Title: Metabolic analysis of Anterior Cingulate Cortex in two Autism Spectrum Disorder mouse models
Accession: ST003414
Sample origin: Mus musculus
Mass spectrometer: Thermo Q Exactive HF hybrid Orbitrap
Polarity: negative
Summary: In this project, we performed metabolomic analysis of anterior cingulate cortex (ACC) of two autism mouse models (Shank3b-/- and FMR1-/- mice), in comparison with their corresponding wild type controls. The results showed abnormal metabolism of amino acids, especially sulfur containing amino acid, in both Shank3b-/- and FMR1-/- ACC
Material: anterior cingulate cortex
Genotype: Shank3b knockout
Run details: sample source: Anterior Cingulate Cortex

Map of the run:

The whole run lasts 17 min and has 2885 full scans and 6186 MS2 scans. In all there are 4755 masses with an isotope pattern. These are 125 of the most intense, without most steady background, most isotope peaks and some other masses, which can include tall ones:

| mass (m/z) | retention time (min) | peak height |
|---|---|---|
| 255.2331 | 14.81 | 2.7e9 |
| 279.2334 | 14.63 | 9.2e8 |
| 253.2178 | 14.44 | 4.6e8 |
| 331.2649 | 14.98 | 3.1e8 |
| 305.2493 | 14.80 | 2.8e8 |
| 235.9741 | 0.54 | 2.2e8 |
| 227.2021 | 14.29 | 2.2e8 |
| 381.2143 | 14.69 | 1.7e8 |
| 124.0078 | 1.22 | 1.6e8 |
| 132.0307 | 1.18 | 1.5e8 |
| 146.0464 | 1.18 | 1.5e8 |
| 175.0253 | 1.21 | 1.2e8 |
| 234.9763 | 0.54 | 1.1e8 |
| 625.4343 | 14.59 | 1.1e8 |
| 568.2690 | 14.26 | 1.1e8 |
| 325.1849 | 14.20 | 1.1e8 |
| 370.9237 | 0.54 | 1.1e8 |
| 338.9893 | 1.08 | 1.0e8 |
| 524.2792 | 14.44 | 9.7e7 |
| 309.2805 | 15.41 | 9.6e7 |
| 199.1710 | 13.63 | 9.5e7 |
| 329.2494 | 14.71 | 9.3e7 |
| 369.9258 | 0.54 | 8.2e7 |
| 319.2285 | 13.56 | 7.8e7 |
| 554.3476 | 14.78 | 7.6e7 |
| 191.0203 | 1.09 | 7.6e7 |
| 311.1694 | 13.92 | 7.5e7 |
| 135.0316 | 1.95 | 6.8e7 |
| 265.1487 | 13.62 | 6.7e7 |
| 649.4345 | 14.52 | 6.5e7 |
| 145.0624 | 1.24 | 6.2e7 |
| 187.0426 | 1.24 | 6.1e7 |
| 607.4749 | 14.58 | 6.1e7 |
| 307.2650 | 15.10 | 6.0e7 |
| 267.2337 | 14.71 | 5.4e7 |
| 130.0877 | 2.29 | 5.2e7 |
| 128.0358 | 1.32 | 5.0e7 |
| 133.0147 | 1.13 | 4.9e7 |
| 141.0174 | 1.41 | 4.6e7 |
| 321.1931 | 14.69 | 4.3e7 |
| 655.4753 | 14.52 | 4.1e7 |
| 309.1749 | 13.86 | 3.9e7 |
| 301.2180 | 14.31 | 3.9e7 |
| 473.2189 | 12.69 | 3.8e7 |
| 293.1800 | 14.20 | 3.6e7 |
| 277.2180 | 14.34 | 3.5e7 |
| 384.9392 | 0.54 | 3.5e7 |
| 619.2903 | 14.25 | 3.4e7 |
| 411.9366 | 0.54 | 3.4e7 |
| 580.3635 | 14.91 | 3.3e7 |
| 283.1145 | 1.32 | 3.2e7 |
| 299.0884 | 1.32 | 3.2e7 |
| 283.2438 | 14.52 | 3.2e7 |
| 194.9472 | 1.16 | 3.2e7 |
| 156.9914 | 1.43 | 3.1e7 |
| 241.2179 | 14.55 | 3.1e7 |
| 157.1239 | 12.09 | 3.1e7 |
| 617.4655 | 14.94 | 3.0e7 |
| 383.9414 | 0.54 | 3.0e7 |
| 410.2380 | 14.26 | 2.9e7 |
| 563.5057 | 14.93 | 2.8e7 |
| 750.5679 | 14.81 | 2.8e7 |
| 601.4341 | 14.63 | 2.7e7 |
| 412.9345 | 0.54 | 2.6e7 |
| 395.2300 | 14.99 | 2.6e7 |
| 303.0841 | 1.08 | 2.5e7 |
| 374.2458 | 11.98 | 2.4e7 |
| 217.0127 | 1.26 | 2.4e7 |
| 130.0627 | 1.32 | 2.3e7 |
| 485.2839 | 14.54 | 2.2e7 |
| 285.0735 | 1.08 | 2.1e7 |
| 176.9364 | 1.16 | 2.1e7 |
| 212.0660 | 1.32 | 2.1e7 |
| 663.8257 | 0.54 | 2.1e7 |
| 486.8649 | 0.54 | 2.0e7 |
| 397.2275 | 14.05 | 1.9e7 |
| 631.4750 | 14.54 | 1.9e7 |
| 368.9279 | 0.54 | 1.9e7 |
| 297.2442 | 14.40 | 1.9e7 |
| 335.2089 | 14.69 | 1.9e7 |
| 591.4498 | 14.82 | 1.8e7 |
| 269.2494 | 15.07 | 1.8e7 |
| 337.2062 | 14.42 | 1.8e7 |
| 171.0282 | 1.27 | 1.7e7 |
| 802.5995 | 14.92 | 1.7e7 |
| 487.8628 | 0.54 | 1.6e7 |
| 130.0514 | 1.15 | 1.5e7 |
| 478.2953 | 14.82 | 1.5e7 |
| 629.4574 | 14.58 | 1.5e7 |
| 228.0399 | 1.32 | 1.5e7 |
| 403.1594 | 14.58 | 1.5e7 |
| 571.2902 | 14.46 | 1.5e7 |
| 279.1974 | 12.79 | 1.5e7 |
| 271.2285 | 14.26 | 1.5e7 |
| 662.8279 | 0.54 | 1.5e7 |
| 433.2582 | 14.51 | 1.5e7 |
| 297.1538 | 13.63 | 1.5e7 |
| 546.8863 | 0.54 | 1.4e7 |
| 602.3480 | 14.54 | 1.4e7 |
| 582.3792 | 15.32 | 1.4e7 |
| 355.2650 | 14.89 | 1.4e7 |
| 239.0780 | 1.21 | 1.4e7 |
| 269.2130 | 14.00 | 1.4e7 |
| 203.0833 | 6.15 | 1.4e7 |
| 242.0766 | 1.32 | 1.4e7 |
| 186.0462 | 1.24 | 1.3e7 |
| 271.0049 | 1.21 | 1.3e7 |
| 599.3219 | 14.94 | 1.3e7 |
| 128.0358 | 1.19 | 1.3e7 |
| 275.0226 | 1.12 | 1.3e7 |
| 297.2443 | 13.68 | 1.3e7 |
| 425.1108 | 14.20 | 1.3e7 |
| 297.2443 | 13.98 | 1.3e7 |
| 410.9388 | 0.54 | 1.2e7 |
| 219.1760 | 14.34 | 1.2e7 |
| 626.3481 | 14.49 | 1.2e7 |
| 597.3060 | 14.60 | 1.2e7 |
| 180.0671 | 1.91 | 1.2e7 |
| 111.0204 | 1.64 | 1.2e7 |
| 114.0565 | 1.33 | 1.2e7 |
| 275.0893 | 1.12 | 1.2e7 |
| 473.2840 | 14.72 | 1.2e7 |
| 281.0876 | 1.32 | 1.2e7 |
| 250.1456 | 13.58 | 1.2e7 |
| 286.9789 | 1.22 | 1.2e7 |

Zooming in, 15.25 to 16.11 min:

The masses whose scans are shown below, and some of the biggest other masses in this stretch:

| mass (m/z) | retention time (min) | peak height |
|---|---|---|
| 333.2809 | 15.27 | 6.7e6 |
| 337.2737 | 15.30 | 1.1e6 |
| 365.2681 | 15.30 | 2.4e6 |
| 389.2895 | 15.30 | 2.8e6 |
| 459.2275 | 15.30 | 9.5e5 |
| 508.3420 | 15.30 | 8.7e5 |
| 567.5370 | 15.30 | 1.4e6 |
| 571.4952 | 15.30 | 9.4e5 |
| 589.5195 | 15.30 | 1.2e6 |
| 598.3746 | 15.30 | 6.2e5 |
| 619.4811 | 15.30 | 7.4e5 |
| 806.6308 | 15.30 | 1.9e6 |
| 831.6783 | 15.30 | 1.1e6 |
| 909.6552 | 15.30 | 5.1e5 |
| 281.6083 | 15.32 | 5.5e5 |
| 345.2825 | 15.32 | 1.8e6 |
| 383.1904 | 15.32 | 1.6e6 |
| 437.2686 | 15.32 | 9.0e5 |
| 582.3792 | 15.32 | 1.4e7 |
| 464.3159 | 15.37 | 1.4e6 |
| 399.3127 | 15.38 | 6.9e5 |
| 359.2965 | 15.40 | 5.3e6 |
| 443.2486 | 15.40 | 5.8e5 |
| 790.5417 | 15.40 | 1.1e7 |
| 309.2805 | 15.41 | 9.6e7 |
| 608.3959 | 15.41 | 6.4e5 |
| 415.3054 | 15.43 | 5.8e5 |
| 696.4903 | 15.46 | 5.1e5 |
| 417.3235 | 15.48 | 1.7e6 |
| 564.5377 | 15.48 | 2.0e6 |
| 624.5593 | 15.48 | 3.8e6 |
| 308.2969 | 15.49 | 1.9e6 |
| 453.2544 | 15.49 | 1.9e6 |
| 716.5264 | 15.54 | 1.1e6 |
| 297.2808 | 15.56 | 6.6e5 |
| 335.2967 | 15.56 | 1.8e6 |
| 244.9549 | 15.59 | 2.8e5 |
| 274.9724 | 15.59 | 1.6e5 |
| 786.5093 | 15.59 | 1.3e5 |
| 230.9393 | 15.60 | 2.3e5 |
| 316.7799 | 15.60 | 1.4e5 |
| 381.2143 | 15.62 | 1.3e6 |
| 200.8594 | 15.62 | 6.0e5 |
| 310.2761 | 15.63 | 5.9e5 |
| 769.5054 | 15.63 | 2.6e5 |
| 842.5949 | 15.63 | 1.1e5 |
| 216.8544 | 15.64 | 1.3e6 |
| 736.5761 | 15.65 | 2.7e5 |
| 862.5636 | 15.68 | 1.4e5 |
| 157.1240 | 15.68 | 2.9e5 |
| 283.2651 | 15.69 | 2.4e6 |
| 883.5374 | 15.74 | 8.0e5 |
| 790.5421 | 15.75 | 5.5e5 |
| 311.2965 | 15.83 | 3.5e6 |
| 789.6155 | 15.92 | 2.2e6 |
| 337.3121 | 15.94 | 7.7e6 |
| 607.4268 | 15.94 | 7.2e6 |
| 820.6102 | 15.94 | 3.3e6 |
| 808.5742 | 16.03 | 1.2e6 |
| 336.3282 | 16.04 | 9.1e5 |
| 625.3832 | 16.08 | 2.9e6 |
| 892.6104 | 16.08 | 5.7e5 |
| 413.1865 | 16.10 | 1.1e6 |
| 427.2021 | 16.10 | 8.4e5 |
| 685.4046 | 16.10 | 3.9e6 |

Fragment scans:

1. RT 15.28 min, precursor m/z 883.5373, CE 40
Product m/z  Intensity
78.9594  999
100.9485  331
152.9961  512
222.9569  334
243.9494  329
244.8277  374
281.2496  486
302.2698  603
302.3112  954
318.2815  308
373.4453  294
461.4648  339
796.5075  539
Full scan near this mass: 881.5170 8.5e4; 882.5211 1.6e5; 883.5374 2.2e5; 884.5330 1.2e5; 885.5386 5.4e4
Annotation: Tentative composition C47H80O13P-. A better scan would help confirm this.

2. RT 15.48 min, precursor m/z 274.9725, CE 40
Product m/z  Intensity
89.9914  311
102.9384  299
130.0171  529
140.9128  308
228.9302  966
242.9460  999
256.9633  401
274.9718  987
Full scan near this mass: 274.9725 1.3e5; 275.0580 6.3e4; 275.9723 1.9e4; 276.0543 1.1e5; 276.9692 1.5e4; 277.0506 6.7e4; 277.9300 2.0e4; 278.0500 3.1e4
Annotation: Likely inorganic or metal-containing ion.

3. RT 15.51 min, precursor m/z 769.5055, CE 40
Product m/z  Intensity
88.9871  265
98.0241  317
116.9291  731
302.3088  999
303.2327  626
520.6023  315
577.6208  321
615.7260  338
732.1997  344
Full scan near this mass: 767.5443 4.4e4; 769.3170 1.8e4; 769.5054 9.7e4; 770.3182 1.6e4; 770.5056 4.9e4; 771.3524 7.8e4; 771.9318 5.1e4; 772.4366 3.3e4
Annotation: Tentative composition C42H74O10P-. Some main peaks are unassigned, so the spectrum may be mixed.

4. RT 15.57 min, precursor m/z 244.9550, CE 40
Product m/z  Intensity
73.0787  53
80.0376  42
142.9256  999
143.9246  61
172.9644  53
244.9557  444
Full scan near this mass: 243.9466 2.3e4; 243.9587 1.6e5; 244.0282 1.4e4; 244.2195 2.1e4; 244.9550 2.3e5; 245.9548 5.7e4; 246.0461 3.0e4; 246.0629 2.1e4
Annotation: Likely inorganic or metal-containing ion.

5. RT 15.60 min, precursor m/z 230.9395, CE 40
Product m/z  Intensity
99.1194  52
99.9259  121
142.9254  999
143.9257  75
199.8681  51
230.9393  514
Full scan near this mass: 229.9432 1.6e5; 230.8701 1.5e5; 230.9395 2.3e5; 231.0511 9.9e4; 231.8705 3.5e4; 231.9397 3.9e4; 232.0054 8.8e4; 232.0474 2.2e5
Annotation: Likely inorganic or metal-containing ion. The spectrum may be mixed.

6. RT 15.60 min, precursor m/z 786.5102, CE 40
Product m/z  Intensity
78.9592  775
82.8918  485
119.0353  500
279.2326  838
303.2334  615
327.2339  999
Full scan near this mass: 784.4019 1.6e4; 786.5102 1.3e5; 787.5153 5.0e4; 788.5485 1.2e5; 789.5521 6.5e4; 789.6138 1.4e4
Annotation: Likely formula C45H74NO8P ([M-H]-, ion C45H73NO8P-). Likely class: Glycerophospholipids.
Peaks: 78.9592 O3P-; 119.0353 C4H7O4-; 303.2334 C20H31O2-; 327.2339 C22H31O2-

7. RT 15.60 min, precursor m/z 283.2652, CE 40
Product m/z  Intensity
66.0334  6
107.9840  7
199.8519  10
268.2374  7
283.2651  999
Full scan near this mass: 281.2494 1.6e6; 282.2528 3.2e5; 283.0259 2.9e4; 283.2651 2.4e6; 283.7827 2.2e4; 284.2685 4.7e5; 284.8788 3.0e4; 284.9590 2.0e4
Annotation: Ion formula C18H35O2-; adduct and structure open. May be an in-source fragment.

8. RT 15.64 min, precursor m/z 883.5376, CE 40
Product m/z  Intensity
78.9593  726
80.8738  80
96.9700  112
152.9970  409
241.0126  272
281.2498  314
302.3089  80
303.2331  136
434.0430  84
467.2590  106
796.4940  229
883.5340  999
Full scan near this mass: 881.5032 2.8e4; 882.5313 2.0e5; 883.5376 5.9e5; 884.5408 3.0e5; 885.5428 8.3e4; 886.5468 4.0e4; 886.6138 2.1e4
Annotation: Fragments are those of a phosphatidylinositol. Mass fits PI 18:1_20:4, C47H81O13P, as [M-H]-. Chain lengths come from the fragments; sn-positions and double-bond positions are open.
Peaks: 78.9593 O3P-; 96.9700 H2O4P-; 152.9970 C3H6O5P-; 241.0126 C6H10O8P-; 281.2498 C18H33O2-; 303.2331 C20H31O2-; 467.2590 C25H40O6P-; 796.4940 C43H73O11P-•; 883.5340 C47H80O13P- precursor

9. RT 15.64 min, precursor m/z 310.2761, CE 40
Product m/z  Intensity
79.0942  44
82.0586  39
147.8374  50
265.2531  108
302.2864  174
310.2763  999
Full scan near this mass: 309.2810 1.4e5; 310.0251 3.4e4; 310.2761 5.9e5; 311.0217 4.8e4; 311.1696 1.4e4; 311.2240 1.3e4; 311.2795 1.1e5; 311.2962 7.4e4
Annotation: Tentative composition C19H36NO2-.

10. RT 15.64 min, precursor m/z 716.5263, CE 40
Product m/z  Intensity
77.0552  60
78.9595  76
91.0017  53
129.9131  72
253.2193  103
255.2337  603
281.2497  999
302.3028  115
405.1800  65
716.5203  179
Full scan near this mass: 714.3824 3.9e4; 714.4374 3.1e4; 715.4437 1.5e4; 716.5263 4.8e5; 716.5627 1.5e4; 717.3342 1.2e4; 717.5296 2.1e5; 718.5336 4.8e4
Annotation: Tentatively the lipid PE 34:1 (C39H76NO8P, [M-H]-).
Peaks: 78.9595 O3P-; 255.2337 C16H31O2-; 281.2497 C18H33O2-; 716.5203 C39H75NO8P- precursor

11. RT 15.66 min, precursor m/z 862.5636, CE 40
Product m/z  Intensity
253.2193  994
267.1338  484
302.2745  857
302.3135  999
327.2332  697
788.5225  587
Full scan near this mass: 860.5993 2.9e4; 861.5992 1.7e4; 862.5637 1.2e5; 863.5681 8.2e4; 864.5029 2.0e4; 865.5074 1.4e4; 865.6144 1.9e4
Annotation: phosphatidylcholine; PC 16:1_22:6; C46H78NO8P; [M+CH3COO]-. Double-bond positions are not determined.
Peaks: 327.2332 C22H31O2-

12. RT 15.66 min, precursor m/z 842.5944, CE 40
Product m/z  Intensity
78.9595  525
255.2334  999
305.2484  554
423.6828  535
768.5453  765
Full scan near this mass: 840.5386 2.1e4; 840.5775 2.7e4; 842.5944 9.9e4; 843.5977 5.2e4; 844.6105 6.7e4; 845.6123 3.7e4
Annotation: Ion formula C46H85NO10P-; adduct and structure open.

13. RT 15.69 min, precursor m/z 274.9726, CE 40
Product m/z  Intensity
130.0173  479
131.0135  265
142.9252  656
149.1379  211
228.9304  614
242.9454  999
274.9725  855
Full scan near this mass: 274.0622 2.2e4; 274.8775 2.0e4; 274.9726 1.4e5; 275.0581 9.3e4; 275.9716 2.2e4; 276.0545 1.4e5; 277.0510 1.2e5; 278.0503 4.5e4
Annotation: Likely inorganic or metal-containing ion.

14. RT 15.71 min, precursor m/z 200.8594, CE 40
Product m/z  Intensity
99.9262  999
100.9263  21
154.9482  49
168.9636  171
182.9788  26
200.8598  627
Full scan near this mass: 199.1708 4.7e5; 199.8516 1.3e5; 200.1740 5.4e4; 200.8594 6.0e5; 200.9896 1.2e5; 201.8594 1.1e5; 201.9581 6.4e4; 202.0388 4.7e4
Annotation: Likely inorganic or metal-containing ion.

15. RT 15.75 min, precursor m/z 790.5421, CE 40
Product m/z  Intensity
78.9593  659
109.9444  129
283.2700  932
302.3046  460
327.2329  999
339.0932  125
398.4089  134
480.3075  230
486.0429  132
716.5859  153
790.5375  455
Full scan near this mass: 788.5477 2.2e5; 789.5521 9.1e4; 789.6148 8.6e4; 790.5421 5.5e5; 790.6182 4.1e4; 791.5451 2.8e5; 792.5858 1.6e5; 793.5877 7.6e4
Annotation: Ion formula C45H77NO8P-; adduct and structure open. A better scan would help confirm this.

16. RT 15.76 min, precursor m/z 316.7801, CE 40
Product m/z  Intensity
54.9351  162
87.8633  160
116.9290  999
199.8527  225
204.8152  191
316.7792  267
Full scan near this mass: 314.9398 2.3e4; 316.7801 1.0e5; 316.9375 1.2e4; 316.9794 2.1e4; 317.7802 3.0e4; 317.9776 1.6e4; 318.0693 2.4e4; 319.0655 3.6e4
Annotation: Likely inorganic or metal-containing ion.

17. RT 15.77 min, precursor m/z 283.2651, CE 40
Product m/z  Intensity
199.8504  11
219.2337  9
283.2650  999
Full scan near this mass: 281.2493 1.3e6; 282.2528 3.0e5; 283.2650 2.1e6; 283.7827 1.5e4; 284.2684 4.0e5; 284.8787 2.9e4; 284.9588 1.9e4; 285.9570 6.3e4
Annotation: Tentative composition C18H35O2-. A better scan would help confirm this.

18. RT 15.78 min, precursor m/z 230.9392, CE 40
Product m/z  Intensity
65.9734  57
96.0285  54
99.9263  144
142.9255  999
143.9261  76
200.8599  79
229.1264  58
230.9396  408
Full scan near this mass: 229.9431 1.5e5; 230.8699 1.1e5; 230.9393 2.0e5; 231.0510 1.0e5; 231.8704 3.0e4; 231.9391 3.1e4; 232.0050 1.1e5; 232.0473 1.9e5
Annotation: Likely inorganic or metal-containing ion. The spectrum may be mixed.

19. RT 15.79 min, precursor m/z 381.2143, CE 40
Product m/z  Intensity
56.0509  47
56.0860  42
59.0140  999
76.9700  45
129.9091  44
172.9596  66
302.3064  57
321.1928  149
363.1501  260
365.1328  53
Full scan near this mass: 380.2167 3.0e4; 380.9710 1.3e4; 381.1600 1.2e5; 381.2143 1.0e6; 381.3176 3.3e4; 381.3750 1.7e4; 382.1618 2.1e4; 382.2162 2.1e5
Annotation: Mass differences fit C2H4O2 to 321.1928. Formula candidates: C17H33O9-, score 0.52. Assuming C17H33O9-: assigned ions: 321.1928 C15H29O7-, 59.0140 C2H3O2-. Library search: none.

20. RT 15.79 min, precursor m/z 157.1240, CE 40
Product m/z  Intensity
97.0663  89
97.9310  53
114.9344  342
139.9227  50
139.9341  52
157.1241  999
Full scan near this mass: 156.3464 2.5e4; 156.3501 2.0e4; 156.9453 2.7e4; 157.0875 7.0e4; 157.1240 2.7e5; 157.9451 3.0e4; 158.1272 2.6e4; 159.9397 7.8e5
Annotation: Likely formula C9H18O2 ([M-H]-, ion C9H17O2-).

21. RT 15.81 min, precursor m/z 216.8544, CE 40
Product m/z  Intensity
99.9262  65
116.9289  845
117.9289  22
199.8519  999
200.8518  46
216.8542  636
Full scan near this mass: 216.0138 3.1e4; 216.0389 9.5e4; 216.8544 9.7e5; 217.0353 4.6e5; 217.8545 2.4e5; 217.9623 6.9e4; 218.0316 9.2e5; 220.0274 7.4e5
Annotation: Likely inorganic or metal-containing ion.

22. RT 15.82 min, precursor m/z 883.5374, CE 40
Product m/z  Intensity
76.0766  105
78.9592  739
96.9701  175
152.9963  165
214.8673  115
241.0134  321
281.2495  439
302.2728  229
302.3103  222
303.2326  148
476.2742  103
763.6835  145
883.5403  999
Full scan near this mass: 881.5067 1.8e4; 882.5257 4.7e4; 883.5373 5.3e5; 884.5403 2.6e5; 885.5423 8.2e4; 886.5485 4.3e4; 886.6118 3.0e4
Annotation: Fragments are those of a phosphatidylinositol. Mass fits PI 18:1_20:4, C47H81O13P, as [M-H]-.
Peaks: 78.9592 O3P-; 96.9701 H2O4P-; 152.9963 C3H6O5P-; 241.0134 C6H10O8P-; 281.2495 C18H33O2-; 476.2742 C34H36O2-•; 883.5403 C47H80O13P- precursor

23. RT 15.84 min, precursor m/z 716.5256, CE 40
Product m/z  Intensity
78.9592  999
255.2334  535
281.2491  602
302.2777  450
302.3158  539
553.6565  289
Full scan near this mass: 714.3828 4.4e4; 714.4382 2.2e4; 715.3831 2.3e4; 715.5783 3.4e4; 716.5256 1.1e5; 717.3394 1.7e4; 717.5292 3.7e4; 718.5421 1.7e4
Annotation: Likely the lipid PE 34:1 (C39H76NO8P, [M-H]-).
Peaks: 78.9592 O3P-; 255.2334 C16H31O2-; 281.2491 C18H33O2-

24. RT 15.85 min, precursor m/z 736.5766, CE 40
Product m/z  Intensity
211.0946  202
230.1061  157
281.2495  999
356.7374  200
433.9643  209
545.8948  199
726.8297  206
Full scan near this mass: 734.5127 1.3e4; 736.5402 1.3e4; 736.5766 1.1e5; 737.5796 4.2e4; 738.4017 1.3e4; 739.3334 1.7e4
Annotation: Tentative composition C43H78NO8-. A better scan would help confirm this. Some main peaks are unassigned, so the spectrum may be mixed.

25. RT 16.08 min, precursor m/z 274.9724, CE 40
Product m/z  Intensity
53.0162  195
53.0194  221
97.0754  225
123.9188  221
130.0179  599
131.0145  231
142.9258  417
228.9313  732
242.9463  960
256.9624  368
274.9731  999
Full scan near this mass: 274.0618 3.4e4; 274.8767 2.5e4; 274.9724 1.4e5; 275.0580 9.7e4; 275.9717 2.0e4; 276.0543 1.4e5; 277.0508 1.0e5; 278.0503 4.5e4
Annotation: Likely inorganic or metal-containing ion.

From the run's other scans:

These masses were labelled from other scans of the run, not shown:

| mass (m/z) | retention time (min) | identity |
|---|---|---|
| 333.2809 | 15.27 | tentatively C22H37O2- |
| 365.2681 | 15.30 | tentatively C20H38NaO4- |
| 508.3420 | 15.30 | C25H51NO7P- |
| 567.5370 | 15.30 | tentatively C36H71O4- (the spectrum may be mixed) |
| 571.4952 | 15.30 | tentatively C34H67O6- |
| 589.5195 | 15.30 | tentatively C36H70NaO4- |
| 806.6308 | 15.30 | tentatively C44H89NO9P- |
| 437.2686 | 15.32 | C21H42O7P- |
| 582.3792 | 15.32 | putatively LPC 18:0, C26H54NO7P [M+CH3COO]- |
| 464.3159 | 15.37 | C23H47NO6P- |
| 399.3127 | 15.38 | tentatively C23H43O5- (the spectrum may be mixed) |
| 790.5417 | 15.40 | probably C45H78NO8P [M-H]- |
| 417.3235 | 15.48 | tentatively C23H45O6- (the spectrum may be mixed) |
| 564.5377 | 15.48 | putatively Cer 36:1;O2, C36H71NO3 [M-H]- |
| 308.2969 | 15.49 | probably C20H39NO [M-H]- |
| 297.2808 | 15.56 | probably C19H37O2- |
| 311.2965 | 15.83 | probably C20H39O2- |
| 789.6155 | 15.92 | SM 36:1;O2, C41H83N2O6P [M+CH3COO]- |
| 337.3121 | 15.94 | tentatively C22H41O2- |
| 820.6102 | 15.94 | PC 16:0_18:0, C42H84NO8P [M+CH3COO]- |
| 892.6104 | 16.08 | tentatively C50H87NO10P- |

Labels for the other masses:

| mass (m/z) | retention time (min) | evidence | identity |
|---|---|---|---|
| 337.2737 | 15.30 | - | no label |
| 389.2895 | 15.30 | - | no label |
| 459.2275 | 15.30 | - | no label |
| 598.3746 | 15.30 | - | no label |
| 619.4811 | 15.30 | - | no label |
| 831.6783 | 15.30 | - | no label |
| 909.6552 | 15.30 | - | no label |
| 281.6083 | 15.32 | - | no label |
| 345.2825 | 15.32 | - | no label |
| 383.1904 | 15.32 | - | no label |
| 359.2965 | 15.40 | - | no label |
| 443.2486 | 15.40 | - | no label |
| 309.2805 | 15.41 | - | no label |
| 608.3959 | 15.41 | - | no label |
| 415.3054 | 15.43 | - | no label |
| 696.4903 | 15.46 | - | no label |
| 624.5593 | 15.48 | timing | probably [M+CH3COO]- of the molecule that gives 564.5377 (putatively Cer 36:1;O2) |
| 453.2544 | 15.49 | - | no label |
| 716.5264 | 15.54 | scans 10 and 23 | likely PE 34:1, C39H76NO8P [M-H]- |
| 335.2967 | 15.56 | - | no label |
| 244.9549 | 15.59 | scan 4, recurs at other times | probably an inorganic or metal-containing ion (perhaps background, or a peak's tail) |
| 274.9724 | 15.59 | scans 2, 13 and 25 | probably an inorganic or metal-containing ion |
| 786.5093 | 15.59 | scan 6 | probably C45H74NO8P [M-H]- |
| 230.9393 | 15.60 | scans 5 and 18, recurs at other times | probably an inorganic or metal-containing ion (perhaps background, or a peak's tail) |
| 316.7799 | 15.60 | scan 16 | probably an inorganic or metal-containing ion |
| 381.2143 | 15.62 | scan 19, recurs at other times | no label (perhaps background, or a peak's tail) |
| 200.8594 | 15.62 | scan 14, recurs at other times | probably an inorganic or metal-containing ion (perhaps background, or a peak's tail) |
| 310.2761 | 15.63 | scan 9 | tentatively C19H36NO2- |
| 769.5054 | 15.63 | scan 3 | tentatively C42H74O10P- (the spectrum may be mixed) |
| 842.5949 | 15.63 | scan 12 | probably C46H85NO10P- |
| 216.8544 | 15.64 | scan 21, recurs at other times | probably an inorganic or metal-containing ion (perhaps background, or a peak's tail) |
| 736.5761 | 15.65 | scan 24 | tentatively C43H78NO8- (the spectrum may be mixed) |
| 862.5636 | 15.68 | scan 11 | PC 16:1_22:6, C46H78NO8P [M+CH3COO]- |
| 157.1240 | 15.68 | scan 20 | probably C9H18O2 [M-H]- |
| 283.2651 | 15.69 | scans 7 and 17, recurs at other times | probably C18H35O2- (perhaps background, or a peak's tail) |
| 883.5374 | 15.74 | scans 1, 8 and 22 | PI 18:1_20:4, C47H81O13P [M-H]- |
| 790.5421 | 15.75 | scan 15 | probably C45H77NO8P- |
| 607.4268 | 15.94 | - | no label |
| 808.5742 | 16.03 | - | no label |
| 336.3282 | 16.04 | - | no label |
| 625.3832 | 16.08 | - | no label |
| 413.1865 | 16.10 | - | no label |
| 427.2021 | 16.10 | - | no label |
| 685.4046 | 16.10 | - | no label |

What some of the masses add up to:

- At 15.48 min, 2 masses probably come from one molecule, putatively Cer 36:1;O2 (C36H71NO3): 564.5377 [M-H]- and 624.5593 [M+CH3COO]-.